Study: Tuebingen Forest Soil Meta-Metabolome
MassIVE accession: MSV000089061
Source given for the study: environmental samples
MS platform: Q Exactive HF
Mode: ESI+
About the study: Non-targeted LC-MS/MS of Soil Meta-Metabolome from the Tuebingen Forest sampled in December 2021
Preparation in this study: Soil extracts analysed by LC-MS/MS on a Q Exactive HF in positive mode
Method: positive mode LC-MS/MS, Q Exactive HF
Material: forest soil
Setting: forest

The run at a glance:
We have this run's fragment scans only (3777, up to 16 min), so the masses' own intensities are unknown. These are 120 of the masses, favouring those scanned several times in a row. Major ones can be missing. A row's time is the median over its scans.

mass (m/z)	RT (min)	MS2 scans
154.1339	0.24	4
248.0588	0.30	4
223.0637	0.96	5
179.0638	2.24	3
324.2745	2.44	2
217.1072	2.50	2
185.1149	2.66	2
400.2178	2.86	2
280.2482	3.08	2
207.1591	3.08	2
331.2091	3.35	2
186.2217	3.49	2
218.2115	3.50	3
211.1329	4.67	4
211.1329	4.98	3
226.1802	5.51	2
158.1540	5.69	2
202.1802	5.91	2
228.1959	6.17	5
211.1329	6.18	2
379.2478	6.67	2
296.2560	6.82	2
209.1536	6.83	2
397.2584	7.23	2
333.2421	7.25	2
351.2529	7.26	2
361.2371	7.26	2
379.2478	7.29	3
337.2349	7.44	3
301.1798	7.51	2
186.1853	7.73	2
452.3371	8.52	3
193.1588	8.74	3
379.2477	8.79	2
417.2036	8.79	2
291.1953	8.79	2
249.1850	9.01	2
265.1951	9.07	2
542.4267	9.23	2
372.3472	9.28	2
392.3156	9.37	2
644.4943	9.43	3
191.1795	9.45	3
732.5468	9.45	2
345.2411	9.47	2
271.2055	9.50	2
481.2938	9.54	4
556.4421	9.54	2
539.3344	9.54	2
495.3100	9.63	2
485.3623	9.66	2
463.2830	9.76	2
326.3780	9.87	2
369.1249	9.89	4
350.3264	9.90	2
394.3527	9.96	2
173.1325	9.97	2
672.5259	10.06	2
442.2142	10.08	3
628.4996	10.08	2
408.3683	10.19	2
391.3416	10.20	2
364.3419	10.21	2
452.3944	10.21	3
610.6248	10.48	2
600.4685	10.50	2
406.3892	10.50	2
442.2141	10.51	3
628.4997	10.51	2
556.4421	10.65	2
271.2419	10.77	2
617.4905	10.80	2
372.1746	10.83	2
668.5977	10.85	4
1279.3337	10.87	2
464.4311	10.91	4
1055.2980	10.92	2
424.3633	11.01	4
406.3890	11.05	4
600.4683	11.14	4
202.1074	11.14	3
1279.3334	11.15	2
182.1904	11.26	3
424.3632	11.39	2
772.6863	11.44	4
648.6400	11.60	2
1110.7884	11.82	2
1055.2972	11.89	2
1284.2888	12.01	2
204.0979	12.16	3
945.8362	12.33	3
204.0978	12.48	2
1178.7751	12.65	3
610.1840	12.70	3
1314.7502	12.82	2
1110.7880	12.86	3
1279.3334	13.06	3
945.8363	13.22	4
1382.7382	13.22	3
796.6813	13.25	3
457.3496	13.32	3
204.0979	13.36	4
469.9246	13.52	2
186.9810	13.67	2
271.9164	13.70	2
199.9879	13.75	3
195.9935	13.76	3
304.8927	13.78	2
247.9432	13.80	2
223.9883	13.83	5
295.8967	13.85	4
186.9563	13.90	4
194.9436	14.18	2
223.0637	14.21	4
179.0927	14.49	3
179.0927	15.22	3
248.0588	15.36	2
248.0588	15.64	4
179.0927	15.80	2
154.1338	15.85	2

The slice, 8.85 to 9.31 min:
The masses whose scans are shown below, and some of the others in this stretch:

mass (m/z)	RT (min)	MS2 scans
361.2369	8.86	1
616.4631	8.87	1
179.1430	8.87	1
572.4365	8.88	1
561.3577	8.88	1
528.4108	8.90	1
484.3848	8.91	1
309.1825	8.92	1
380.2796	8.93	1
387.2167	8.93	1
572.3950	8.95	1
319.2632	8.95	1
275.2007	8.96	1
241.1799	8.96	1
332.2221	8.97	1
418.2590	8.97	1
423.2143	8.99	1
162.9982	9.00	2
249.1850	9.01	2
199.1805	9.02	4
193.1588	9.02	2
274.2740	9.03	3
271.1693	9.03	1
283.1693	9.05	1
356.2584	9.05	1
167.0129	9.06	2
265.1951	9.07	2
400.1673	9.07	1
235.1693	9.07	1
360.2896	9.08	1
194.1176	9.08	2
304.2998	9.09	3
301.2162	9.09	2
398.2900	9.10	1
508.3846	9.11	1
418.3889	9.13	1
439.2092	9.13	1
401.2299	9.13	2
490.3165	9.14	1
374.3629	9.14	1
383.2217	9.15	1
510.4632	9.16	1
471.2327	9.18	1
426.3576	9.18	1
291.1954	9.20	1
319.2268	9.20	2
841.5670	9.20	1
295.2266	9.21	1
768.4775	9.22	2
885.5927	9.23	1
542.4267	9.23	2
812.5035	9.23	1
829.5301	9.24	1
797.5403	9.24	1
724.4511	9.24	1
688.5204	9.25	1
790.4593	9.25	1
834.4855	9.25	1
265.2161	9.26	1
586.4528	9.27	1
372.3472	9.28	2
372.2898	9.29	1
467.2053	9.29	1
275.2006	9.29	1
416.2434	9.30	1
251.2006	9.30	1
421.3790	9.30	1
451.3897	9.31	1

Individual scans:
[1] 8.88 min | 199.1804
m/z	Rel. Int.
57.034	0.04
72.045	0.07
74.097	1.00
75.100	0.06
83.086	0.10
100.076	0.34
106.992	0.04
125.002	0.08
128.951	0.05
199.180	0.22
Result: Ion C11H23N2O+, likely [M+H]+ of C11H22N2O; structure open. (p = 0.97). Likely class: Organic carbonic acids and derivatives.
Possible structures for C11H22N2O [M+H]+ (probability): 3-cyclohexyl-1,1-diethylurea, CCN(CC)C(=O)NC1CCCCC1: 45%; none of these: 55%

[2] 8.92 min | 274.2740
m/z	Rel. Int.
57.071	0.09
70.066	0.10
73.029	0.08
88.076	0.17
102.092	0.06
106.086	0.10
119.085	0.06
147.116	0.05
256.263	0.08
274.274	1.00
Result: The ion is C16H36NO2+. (p = 1.00)

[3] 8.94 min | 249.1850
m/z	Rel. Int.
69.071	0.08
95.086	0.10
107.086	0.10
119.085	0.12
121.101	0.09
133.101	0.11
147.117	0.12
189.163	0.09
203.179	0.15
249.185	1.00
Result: The ion is C16H25O2+. (p = 1.00)

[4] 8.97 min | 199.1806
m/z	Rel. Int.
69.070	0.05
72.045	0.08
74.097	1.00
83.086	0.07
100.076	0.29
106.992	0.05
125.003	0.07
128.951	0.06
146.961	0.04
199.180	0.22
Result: Ion C11H23N2O+, likely [M+H]+ of C11H22N2O; structure open. (p = 0.93). Likely class: Organic carbonic acids and derivatives.
Possible structures for C11H22N2O [M+H]+ (probability): 3-cyclohexyl-1,1-diethylurea, CCN(CC)C(=O)NC1CCCCC1: 20%; none of these: 80%

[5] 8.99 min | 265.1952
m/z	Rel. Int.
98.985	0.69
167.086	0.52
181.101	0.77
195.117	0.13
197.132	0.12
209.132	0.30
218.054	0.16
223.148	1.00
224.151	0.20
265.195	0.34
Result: Assigned product ions: 223.148 C17H19+, 209.132 C16H17+, 197.132 C15H17+, 195.117 C15H15+, 181.101 C14H13+, 167.086 C13H11+. The ion is C20H25+. (p = 1.00)

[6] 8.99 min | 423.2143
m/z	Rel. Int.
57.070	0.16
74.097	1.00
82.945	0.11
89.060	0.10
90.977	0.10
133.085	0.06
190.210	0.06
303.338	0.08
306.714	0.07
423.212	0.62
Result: Small ions: 89.060 C4H9O2+, 74.097 C4H12N+, 57.070 C4H9+.

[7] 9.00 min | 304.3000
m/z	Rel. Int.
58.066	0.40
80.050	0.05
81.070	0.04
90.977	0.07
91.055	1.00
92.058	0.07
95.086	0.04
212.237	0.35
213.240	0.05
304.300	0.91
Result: Assigned ions: 212.237 C14H30N+, 91.055 C7H7+, 58.066 C3H8N+. Benzododecinium, CCCCCCCCCCCC[N+](C)(C)Cc1ccccc1 or a close isomer (C21H38N, [M]+). (p = 0.93) Likely class: Benzene and substituted derivatives.

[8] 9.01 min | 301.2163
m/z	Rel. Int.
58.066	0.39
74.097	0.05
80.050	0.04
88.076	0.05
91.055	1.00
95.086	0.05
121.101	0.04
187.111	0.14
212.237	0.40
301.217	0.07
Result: Fragment formulas: 187.111 C13H15O+, 95.086 C7H11+, 91.055 C7H7+. The ion is C20H29O2+. (p = 0.94)

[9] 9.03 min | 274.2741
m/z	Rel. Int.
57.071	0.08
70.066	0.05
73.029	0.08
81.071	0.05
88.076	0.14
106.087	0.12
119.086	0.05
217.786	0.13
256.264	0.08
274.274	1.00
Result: The ion is C16H36NO2+. (p = 1.00)

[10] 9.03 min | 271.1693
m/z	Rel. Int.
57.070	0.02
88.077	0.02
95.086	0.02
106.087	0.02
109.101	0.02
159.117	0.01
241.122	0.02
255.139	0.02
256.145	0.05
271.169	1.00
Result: Small ions: 159.117 C12H15+, 109.101 C8H13+, 106.087 C4H12NO2+, 95.086 C7H11+, 57.070 C4H9+.

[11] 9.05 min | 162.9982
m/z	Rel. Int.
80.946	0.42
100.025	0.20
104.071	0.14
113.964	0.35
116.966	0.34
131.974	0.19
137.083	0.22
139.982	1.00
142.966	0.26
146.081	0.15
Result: Reads as inorganic or metal-containing ion. (p = 0.80)

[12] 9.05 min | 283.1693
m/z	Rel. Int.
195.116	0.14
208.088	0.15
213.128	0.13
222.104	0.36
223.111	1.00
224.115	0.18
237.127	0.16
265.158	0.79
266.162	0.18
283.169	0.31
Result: Fragments: 265.158 C19H21O+, 237.127 C17H17O+, 223.111 C16H15O+, 213.128 C15H17O+, 195.116 C15H15+. The ion is C19H23O2+. (p = 1.00)

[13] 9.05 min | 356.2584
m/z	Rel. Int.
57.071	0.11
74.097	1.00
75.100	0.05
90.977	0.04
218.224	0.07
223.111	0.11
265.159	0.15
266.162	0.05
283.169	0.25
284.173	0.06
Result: Assigned ions: 283.169 C19H23O2+, 74.097 C4H12N+, 57.071 C4H9+. Ion C23H34NO2+, likely [M+H]+ of C23H33NO2; structure open. (p = 0.73)

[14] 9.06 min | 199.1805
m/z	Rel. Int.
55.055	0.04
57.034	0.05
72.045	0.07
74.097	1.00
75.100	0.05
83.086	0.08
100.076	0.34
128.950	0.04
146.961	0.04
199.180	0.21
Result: Peaks explained: 100.076 C5H10NO+, 83.086 C6H11+, 74.097 C4H12N+, 72.045 C3H6NO+, 57.034 C3H5O+, 55.055 C4H7+. Ion C11H23N2O+, likely [M+H]+ of C11H22N2O; structure open. (p = 0.93). Likely class: Organic carbonic acids and derivatives.
Possible structures for C11H22N2O [M+H]+ (probability): 3-cyclohexyl-1,1-diethylurea, CCN(CC)C(=O)NC1CCCCC1: 20%; none of these: 80%

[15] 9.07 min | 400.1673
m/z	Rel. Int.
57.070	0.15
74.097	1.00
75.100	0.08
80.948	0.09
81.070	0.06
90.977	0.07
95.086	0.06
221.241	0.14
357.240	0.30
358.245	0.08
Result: Candidate ion formulas, none certain: C22H27NO4P+, score 0.26. Small ions: 95.086 C7H11+, 81.070 C6H9+, 74.097 C4H12N+, 57.070 C4H9+.

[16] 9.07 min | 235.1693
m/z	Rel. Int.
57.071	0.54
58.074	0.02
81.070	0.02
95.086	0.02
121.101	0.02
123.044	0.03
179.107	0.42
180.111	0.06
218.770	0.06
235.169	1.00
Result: Fragments: 179.107 C11H15O2+, 123.044 C7H7O2+, 81.070 C6H9+, 57.071 C4H9+. Likely 3,5-Ditert-butyl-4-hydroxybenzaldehyde, CC(C)(C)c1cc(C=O)cc(C(C)(C)C)c1O (C15H22O2, [M+H]+). (p = 0.86).
Possible structures for C15H22O2 [M+H]+ (probability): 3,5-Ditert-butyl-4-hydroxybenzaldehyde, CC(C)(C)c1cc(C=O)cc(C(C)(C)C)c1O: 86%; 3,5-Di-tert-butylsalicylaldehyde, CC(C)(C)c1cc(C=O)c(O)c(C(C)(C)C)c1: 6%; none of these: 8%

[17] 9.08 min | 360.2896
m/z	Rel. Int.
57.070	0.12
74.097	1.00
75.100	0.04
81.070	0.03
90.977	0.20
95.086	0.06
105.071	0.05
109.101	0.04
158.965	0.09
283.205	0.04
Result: Tentative composition C23H38NO2+. A better scan would help confirm this. (p = 0.78)

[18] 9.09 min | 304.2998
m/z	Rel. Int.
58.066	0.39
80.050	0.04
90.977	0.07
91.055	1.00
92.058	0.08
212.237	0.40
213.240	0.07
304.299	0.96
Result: Benzododecinium, CCCCCCCCCCCC[N+](C)(C)Cc1ccccc1 or a close isomer (C21H38N, [M]+). (p = 0.95) Likely class: Benzene and substituted derivatives.

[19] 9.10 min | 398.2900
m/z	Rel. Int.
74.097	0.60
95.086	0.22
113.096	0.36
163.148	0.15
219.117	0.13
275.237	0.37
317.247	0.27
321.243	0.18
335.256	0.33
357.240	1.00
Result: Tentative composition C22H40NO5+. (p = 0.84)

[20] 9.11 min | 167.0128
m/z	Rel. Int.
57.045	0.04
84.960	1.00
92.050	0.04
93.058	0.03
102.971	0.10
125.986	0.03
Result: Likely calcium adduct ion: CaC5H7N2O2+. (p = 0.76)

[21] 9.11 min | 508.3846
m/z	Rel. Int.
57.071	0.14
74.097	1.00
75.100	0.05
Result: Candidate ion formulas, none certain: C26H54NO8+, score 0.62. Small ions: 74.097 C4H12N+.

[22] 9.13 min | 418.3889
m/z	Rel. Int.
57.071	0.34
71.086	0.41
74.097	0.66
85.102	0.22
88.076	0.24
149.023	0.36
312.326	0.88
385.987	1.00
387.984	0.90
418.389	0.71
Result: Tentative composition C24H52NO4+. (p = 0.64)

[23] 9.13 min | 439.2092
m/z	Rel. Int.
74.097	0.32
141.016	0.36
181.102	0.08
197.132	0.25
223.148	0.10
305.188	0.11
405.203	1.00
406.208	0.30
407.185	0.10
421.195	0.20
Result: Tentative composition C24H32NaO6+.

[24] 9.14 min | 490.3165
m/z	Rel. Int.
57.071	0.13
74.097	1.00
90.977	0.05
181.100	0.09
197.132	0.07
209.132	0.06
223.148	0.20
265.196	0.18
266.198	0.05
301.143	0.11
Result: Tentative composition C28H44NO6+. The call may need more than this one scan. (p = 0.51)

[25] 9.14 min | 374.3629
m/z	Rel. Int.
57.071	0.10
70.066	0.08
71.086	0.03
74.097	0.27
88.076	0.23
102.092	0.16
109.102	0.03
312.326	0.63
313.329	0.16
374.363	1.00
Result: The ion is C22H48NO3+. (p = 1.00)

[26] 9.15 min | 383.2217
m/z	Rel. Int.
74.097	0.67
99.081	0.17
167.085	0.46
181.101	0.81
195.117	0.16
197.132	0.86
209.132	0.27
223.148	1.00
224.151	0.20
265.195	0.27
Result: Tentative composition C24H31O4+. (p = 0.86)

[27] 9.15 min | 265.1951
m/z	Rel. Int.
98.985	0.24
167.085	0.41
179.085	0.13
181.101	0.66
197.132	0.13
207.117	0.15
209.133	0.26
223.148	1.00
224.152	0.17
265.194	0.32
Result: The ion is C20H25+. (p = 1.00)

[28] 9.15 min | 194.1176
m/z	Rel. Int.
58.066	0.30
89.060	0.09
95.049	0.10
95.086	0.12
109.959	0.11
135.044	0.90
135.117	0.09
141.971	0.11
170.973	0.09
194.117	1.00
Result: The ion is C11H16NO2+. (p = 0.93)

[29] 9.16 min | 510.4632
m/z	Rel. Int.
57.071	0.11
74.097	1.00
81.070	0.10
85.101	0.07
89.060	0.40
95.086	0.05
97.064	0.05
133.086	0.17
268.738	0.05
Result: Small ions: 133.086 C6H13O3+, 89.060 C4H9O2+, 85.101 C6H13+, 81.070 C6H9+, 74.097 C4H12N+. Commonly read as 133.086 (polyethylene glycol unit), 89.060 (polyethylene glycol unit), though other structures fit.

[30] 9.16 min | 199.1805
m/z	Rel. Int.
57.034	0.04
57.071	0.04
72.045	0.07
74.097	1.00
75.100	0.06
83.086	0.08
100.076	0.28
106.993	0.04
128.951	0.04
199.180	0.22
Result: Assigned product ions: 100.076 C5H10NO+, 83.086 C6H11+, 74.097 C4H12N+, 72.045 C3H6NO+, 57.034 C3H5O+. Ion C11H23N2O+, likely [M+H]+ of C11H22N2O; structure open. (p = 0.97). Likely class: Organic carbonic acids and derivatives.
Possible structures for C11H22N2O [M+H]+ (probability): 3-cyclohexyl-1,1-diethylurea, CCN(CC)C(=O)NC1CCCCC1: 45%; none of these: 55%

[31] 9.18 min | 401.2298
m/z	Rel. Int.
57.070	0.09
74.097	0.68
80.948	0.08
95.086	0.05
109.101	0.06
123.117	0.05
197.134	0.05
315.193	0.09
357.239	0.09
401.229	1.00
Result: Tentative composition C22H34NaO5+. This ion alone may not settle the call.

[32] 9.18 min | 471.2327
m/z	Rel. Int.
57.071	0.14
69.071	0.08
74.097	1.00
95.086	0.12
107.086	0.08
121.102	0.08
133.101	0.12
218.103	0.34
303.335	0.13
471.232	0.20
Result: Small ions: 121.102 C9H13+, 107.086 C8H11+, 95.086 C7H11+, 74.097 C4H12N+, 69.071 C5H9+.

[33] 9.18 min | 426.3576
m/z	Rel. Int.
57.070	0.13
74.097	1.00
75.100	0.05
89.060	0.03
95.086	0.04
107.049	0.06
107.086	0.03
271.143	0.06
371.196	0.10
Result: Tentative composition C25H48NO4+. (p = 0.68)

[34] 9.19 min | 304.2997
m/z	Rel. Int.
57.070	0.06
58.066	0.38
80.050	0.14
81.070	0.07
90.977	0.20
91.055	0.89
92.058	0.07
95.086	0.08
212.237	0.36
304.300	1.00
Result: Fragments: 212.237 C14H30N+, 91.055 C7H7+, 58.066 C3H8N+. Benzododecinium, CCCCCCCCCCCC[N+](C)(C)Cc1ccccc1 or a close isomer (C21H38N, [M]+). (p = 0.90) Likely class: Benzene and substituted derivatives.

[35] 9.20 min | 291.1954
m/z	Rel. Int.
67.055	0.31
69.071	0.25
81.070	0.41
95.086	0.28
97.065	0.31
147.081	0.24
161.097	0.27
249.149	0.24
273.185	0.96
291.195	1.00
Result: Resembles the [M+H-H2O]+ spectrum of FA 18:3;O2 (m/z 293.2111); the precursor differs by -H2. Ion formula C18H27O3+. The formula is firmer than the structure.

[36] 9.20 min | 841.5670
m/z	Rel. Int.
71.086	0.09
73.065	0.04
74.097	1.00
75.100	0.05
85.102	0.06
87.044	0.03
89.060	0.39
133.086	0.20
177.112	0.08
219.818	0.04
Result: Small ions: 133.086 C6H13O3+, 89.060 C4H9O2+, 85.102 C6H13+, 74.097 C4H12N+, 71.086 C5H11+. Commonly read as 133.086 (polyethylene glycol unit), 89.060 (polyethylene glycol unit), though other structures fit.

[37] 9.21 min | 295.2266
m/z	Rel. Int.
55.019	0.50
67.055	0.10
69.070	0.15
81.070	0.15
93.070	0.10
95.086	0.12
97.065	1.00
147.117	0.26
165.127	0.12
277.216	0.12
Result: Ion C18H31O3+, likely [M+H]+ of C18H30O3; structure open. (p = 0.74)

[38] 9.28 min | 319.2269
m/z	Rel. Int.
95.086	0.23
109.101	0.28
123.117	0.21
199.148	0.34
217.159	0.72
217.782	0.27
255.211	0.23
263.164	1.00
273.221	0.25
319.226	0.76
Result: The ion is C20H31O3+. (p = 1.00) Likely class: Prenol lipids.

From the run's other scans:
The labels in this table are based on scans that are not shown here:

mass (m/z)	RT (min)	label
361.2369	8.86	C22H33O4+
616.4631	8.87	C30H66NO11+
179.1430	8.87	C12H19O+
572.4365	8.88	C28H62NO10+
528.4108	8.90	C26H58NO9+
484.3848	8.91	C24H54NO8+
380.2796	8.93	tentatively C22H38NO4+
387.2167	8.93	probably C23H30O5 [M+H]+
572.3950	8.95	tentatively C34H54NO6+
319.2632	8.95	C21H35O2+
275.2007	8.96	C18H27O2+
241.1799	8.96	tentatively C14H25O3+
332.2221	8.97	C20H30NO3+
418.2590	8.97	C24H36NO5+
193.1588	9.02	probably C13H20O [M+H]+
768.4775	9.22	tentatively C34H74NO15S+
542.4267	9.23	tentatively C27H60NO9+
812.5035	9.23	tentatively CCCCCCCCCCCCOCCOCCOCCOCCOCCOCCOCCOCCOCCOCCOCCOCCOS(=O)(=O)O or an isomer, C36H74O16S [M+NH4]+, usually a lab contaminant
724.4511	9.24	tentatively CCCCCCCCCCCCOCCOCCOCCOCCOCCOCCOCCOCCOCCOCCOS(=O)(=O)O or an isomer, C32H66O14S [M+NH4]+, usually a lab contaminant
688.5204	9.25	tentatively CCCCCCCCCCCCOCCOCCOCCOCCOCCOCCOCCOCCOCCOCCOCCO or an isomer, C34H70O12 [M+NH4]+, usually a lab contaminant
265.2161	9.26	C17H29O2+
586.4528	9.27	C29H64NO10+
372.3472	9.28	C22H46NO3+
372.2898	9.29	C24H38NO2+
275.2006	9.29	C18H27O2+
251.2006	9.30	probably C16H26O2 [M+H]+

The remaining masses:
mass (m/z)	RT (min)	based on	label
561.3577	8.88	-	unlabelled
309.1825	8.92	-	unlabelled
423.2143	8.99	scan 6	unlabelled
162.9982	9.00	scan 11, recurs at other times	probably an inorganic or metal-containing ion (perhaps background, or a peak's tail)
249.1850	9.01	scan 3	C16H25O2+
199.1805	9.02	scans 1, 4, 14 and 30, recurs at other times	probably C11H22N2O [M+H]+ (perhaps background, or a peak's tail)
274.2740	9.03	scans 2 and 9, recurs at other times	C16H36NO2+ (perhaps background, or a peak's tail)
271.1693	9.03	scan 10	unlabelled
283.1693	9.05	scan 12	C19H23O2+
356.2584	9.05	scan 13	probably C23H33NO2 [M+H]+
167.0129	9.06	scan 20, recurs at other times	probably a calcium adduct ion (perhaps background, or a peak's tail)
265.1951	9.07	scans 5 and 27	C20H25+
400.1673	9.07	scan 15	unlabelled
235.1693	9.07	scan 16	likely 3,5-Ditert-butyl-4-hydroxybenzaldehyde, C15H22O2 [M+H]+, usually a lab contaminant
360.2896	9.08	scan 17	tentatively C23H38NO2+
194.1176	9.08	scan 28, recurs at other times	C11H16NO2+ (perhaps background, or a peak's tail)
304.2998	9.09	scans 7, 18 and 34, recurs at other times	Benzododecinium or an isomer, C21H38N [M]+, usually a lab contaminant (perhaps background, or a peak's tail)
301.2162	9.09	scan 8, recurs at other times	C20H29O2+ (perhaps background, or a peak's tail)
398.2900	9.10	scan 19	tentatively C22H40NO5+
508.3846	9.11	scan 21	unlabelled
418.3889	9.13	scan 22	tentatively C24H52NO4+
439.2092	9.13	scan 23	tentatively C24H32NaO6+
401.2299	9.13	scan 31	tentatively C22H34NaO5+
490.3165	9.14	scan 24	tentatively C28H44NO6+
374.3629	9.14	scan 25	C22H48NO3+
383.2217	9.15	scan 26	tentatively C24H31O4+
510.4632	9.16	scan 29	unlabelled
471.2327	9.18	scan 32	unlabelled
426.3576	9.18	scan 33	tentatively C25H48NO4+
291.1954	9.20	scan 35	C18H27O3+
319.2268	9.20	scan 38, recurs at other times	C20H31O3+ (perhaps background, or a peak's tail)
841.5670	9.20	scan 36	unlabelled
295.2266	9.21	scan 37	probably C18H30O3 [M+H]+
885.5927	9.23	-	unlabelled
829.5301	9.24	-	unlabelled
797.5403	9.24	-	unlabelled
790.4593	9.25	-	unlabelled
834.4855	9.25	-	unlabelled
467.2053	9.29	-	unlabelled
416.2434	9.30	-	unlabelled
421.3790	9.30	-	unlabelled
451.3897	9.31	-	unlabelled